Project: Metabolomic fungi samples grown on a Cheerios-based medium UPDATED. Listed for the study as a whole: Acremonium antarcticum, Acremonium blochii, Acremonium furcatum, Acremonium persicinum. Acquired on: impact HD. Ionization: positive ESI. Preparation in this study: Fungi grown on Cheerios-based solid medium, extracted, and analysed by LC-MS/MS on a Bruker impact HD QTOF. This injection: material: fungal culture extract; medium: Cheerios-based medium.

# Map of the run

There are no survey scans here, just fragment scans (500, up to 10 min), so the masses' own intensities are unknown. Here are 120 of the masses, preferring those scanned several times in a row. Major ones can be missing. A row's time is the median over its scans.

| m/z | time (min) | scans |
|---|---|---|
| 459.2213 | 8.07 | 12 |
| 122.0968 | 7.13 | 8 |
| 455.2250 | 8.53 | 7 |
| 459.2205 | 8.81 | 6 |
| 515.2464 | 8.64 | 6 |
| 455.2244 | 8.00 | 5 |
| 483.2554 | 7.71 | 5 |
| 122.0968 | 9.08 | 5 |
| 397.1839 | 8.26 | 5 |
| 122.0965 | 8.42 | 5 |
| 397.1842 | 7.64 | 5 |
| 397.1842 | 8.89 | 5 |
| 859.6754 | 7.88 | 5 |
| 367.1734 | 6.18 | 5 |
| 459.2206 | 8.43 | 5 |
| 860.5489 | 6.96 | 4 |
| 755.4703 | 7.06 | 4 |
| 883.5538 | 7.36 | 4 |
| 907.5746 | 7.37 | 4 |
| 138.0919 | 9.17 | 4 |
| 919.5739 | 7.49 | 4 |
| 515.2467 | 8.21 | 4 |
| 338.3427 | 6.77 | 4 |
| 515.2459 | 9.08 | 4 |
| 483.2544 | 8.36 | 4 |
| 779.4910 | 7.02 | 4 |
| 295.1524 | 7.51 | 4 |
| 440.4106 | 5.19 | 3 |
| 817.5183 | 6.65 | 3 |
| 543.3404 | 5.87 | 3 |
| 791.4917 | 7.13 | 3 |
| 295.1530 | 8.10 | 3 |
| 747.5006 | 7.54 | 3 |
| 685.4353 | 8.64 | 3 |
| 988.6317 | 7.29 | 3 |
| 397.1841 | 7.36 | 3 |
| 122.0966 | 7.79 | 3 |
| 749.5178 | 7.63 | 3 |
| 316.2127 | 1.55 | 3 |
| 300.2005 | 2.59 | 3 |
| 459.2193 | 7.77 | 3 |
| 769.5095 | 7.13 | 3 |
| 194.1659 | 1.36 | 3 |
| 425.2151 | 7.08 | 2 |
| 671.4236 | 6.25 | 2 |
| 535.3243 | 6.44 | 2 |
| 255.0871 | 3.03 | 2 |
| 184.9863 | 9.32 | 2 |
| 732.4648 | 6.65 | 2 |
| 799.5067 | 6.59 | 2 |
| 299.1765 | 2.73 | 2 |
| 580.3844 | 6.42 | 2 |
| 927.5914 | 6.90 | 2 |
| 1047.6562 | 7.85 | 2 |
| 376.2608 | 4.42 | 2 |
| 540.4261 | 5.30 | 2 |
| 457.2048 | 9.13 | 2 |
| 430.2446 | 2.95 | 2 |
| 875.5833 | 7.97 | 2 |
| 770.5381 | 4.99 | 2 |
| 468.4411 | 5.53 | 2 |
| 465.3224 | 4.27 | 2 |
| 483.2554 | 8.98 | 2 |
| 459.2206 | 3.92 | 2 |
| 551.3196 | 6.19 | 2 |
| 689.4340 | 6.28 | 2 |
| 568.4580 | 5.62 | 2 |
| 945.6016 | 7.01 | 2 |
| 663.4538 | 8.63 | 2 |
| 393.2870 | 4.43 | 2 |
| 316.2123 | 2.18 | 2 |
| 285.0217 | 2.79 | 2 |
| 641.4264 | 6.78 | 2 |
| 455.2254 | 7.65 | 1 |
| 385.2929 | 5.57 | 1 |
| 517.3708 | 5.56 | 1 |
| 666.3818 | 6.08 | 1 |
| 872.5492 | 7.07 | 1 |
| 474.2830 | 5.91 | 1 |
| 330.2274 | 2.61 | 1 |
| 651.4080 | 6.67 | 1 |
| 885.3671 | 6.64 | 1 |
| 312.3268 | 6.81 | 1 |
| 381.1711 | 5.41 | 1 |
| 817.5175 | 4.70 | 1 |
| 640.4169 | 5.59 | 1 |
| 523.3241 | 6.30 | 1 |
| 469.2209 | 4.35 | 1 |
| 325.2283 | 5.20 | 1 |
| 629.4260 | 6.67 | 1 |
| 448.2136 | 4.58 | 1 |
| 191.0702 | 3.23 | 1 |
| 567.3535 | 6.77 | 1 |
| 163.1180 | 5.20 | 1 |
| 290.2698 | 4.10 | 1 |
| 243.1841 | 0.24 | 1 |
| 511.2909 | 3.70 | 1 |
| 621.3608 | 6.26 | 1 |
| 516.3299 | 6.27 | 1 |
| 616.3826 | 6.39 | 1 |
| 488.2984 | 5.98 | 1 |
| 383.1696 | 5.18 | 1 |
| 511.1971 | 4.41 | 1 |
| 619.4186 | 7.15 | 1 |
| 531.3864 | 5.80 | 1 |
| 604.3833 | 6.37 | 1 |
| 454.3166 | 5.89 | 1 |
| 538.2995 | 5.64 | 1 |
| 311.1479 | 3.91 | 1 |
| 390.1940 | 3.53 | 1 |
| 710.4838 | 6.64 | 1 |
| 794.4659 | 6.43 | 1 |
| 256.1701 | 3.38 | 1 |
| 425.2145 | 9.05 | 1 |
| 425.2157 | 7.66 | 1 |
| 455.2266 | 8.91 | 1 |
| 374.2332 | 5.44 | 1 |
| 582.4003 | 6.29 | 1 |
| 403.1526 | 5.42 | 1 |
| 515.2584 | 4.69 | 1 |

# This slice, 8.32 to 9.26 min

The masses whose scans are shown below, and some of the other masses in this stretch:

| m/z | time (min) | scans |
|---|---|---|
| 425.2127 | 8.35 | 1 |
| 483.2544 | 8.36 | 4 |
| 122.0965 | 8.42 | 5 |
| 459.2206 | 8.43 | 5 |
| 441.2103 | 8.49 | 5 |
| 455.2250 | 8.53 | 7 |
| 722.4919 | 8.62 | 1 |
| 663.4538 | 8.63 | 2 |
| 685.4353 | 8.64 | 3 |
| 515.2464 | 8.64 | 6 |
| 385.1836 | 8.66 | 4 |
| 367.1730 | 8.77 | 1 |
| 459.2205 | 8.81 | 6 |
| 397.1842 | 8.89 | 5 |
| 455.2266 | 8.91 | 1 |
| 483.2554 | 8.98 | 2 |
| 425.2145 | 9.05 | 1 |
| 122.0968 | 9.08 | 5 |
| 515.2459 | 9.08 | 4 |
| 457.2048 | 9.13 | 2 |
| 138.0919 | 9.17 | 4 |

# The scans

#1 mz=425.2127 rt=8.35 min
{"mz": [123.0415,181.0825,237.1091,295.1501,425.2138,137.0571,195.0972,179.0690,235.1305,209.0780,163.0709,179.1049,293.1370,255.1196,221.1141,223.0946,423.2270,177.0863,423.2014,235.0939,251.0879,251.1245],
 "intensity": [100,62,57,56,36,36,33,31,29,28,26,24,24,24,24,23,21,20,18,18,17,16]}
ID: Ion C20H34NaO8+, likely [M+Na]+ of C20H34O8; structure open.
Assigned peaks:
  425.2138 precursor
  295.1501 C14H24NaO5+
  293.1370 C14H22NaO5+
  255.1196 C11H20NaO5+
  251.1245 C12H20NaO4+
  251.0879 C11H16NaO5+
  235.1305 C12H20NaO3+
  235.0939 C11H16NaO4+
  223.0946 C10H16NaO4+
  221.1141 C11H18NaO3+
  179.1049 C9H16NaO2+
  179.0690 C8H12NaO3+

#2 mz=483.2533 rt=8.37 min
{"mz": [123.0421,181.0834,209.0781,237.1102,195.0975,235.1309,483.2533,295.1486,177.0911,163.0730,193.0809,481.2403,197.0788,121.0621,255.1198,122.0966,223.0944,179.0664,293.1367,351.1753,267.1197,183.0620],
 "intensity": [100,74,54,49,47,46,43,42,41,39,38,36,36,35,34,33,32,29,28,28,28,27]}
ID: Best ion formula, uncertain: C23H40NaO9+. This scan alone may not settle the call.
Assigned peaks:
  483.2533 precursor
  293.1367 C14H22NaO5+
  267.1197 C12H20NaO5+
  255.1198 C11H20NaO5+
  235.1309 C12H20NaO3+
  223.0944 C10H16NaO4+
  183.0620 C7H12NaO4+
  177.0911 C11H13O2+
  163.0730 C8H12NaO2+
  121.0621 C6H10NaO+

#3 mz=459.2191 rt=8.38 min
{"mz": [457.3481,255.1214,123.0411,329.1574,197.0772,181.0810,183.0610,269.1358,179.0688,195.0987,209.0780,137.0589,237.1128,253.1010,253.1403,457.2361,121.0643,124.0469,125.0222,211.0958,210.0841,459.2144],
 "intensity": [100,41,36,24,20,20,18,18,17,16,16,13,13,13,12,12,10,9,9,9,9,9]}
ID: Reads as magnesium adduct ion (MgC16H38N3O8Cl+).

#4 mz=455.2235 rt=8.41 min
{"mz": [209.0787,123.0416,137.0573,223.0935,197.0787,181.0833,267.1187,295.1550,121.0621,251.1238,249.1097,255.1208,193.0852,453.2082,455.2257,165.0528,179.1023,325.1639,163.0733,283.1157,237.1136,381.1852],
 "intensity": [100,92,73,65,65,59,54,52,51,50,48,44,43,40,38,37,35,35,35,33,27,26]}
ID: Ion C21H36NaO9+, likely [M+Na]+ of C21H36O9; structure open.
Assigned peaks:
  455.2257 precursor
  295.1550 C16H23O5+
  283.1157 C12H20NaO6+
  255.1208 C11H20NaO5+
  249.1097 C12H18NaO4+
  223.0935 C10H16NaO4+
  165.0528 C7H10NaO3+
  163.0733 C8H12NaO2+
  121.0621 C6H10NaO+

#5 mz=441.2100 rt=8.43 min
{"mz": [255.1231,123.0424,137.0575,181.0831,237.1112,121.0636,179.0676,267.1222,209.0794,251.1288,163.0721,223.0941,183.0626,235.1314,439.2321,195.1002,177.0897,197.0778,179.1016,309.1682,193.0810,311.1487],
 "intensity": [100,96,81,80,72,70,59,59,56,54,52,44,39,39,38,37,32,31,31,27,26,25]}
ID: Best ion formula, uncertain: C20H34NaO9+. This scan alone may not settle the call.
Assigned peaks:
  309.1682 C15H26NaO5+
  255.1231 C13H19O5+
  251.1288 C14H19O4+
  235.1314 C12H20NaO3+
  223.0941 C10H16NaO4+
  183.0626 C7H12NaO4+
  179.0676 C8H12NaO3+
  177.0897 C9H14NaO2+
  163.0721 C8H12NaO2+
  121.0636 C6H10NaO+

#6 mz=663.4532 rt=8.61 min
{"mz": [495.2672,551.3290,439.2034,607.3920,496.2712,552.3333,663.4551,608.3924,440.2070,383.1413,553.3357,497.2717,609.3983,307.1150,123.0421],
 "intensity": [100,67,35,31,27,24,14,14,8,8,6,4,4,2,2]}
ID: Level 2: Tris(2,4-di-tert-butylphenyl)phosphate | C42H63O4P | [M+H]+ | CC(C)(C)c1ccc(OP(=O)(Oc2ccc(C(C)(C)C)cc2C(C)(C)C)Oc2ccc(C(C)(C)C)cc2C(C)(C)C)c(C(C)(C)C)c1. Compound class: Organic acids and derivatives / Organic phosphoric acids and derivatives.
Assigned peaks:
  663.4551 precursor
  607.3920 C38H56O4P+ (C4H8 lost)
  551.3290 C34H48O4P+
  495.2672 C30H40O4P+
  439.2034 C26H32O4P+
  383.1413 C22H24O4P+

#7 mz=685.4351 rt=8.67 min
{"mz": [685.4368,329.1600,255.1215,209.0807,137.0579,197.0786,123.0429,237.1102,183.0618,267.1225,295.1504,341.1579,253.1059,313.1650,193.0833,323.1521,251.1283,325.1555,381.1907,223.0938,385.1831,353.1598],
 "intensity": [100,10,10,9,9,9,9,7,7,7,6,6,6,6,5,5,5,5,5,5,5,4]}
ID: Comes out with scan 6, and together they fit one molecule, C42H63O4P, as [M+H]+ there and [M+Na]+ here. The ion is then C42H63NaO4P+.

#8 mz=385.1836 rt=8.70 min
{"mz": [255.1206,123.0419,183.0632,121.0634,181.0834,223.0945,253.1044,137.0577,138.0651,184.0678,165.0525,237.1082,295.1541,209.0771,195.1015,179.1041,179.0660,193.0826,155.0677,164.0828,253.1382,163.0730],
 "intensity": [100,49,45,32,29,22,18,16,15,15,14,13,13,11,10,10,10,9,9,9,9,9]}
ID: Best ion formula, uncertain: C17H30NaO8+.
Assigned peaks:
  255.1206 C11H20NaO5+
  253.1044 C11H18NaO5+
  223.0945 C10H16NaO4+
  193.0826 C9H14NaO3+
  183.0632 C7H12NaO4+
  179.1041 C9H16NaO2+
  165.0525 C7H10NaO3+
  163.0730 C8H12NaO2+
  155.0677 C6H12NaO3+
  121.0634 C6H10NaO+

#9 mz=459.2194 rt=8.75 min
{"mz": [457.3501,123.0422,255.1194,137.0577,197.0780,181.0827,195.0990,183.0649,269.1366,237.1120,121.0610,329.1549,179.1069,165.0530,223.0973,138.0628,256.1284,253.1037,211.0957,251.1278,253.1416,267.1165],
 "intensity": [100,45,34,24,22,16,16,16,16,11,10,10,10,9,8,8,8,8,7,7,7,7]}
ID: Reads as magnesium adduct ion (MgC16H38N3O8Cl+).

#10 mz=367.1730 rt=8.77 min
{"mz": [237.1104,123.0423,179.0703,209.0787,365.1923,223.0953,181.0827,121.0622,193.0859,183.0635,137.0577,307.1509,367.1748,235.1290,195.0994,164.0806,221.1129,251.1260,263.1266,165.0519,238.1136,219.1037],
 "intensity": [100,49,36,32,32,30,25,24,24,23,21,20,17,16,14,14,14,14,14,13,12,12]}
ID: Best ion formula, uncertain: C17H28NaO7+. The call may need more than this one scan.
Assigned peaks:
  367.1748 precursor
  307.1509 C15H24NaO5+ (C2H4O2 lost)
  251.1260 C12H20NaO4+
  193.0859 C11H13O3+
  183.0635 C7H12NaO4+
  179.0703 C10H11O3+
  165.0519 C7H10NaO3+
  121.0622 C6H10NaO+

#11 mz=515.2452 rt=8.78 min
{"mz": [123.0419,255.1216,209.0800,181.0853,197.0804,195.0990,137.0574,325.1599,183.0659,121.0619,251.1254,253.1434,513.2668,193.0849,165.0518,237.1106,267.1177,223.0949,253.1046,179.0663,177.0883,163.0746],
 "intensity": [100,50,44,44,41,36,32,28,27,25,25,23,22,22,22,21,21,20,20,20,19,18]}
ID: Best ion formula, uncertain: C21H35N6O9+. The call may need more than this one scan.
Assigned peaks:
  223.0949 C8H11N6O2+
  179.0663 C5H11N2O5+
  121.0619 C3H9N2O3+

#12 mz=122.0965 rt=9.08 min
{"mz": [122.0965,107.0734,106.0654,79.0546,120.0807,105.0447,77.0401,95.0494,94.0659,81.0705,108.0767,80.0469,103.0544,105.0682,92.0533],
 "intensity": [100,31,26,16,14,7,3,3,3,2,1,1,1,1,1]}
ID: Ion C8H12N+, likely [M+H]+ of C8H11N; structure open. Class: Pyridines and derivatives.
Assigned peaks:
  122.0965 precursor
  107.0734 C7H9N+•
  106.0654 C7H8N+ (CH4 lost)
  94.0659 C6H8N+ (C2H4 lost)
  81.0705 C6H9+ (C2H3N lost)
  79.0546 C6H7+ (C2H5N lost)
Ranked candidates for C8H11N [M+H]+:
  2,4,6-Trimethylpyridine, Cc1cc(C)nc(C)c1 0.38
  2,3,6-trimethylpyridine, Cc1ccc(C)c(C)n1 0.04
  something else 0.58

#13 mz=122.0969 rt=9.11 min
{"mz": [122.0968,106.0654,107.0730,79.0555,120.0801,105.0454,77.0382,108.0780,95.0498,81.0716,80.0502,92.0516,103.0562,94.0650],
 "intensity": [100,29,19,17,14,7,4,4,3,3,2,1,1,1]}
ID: Ion C8H12N+, likely [M+H]+ of C8H11N; structure open. Class: Pyridines and derivatives.
Assigned peaks:
  122.0968 precursor
  107.0730 C7H9N+•
  106.0654 C7H8N+ (CH4 lost)
  80.0502 C5H6N+ (C3H6 lost)
  79.0555 C6H7+ (C2H5N lost)
  77.0382 C6H5+ (C2H7N lost)
Ranked candidates for C8H11N [M+H]+:
  2,4,6-Trimethylpyridine, Cc1cc(C)nc(C)c1 0.38
  2,3,6-trimethylpyridine, Cc1ccc(C)c(C)n1 0.04
  something else 0.58

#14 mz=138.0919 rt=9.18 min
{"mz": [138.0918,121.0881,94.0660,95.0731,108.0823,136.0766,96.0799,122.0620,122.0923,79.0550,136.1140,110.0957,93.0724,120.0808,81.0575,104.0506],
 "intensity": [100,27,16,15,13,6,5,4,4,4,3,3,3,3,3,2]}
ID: Ion C8H12NO+, likely [M+H]+ of C8H11NO; structure open.
Assigned peaks:
  138.0918 precursor
  121.0881 C8H11N+•
  120.0808 C8H10N+ (H2O lost)
  110.0957 C7H12N+ (CO lost)
  104.0506 C7H6N+
  96.0799 C6H10N+ (C2H2O lost)
  94.0660 C6H8N+ (C2H4O lost)
  79.0550 C6H7+ (C2H5NO lost)

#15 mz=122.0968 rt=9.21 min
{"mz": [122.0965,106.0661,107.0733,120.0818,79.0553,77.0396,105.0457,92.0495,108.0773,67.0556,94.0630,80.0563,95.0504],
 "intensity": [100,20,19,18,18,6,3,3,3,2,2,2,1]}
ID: Ion C8H12N+, likely [M+H]+ of C8H11N; structure open. Class: Pyridines and derivatives.
Assigned peaks:
  122.0965 precursor
  107.0733 C7H9N+•
  106.0661 C7H8N+ (CH4 lost)
  92.0495 C6H6N+ (C2H6 lost)
  79.0553 C6H7+ (C2H5N lost)
  77.0396 C6H5+ (C2H7N lost)
Ranked candidates for C8H11N [M+H]+:
  2,4,6-Trimethylpyridine, Cc1cc(C)nc(C)c1 0.38
  2,3,6-trimethylpyridine, Cc1ccc(C)c(C)n1 0.04
  something else 0.58

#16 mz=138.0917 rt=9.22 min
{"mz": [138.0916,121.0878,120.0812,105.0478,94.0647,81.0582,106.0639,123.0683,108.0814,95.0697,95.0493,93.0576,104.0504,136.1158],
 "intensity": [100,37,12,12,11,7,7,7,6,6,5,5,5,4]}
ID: The ion is C8H12NO+.
Assigned peaks:
  138.0916 precursor
  123.0683 C7H9NO+•
  121.0878 C8H11N+•
  120.0812 C8H10N+ (H2O lost)
  108.0814 C7H10N+ (CH2O lost)
  104.0504 C7H6N+
  95.0493 C6H7O+ (C2H5N lost)
  94.0647 C6H8N+ (C2H4O lost)
  93.0576 C6H7N+•

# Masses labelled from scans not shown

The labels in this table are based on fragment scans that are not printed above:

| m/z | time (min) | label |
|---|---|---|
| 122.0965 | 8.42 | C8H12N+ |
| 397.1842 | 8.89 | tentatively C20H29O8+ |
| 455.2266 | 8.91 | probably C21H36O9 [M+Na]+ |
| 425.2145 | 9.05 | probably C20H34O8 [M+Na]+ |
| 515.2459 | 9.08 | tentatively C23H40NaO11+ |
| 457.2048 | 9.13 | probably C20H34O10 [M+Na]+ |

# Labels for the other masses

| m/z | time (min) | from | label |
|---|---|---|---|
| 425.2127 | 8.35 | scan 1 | probably C20H34O8 [M+Na]+ |
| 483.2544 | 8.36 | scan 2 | tentatively C23H40NaO9+ |
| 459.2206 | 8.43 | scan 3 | probably a magnesium adduct ion |
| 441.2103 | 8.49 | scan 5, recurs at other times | tentatively C20H34NaO9+ (perhaps background, or a peak's tail) |
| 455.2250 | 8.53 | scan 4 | probably C21H36O9 [M+Na]+ |
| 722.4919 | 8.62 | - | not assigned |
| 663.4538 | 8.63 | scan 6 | putatively Tris(2,4-di-tert-butylphenyl)phosphate, C42H63O4P [M+H]+, usually a lab contaminant |
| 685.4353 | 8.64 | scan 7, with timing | probably [M+Na]+ of the molecule that gives 663.4538 (putatively Tris(2,4-di-tert-butylphenyl)phosphate), usually a lab contaminant |
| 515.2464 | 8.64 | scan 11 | tentatively C21H35N6O9+ |
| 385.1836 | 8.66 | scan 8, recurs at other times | tentatively C17H30NaO8+ (perhaps background, or a peak's tail) |
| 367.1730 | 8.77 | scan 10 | tentatively C17H28NaO7+ |
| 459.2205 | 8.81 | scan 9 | probably a magnesium adduct ion |
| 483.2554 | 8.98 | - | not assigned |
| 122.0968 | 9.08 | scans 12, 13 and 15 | probably C8H11N [M+H]+ |
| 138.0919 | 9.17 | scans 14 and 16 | probably C8H11NO [M+H]+ |

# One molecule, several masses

- At 8.63 min, 2 masses probably come from one molecule, putatively Tris(2,4-di-tert-butylphenyl)phosphate (C42H63O4P), usually a lab contaminant: 663.4538 [M+H]+ and 685.4353 [M+Na]+.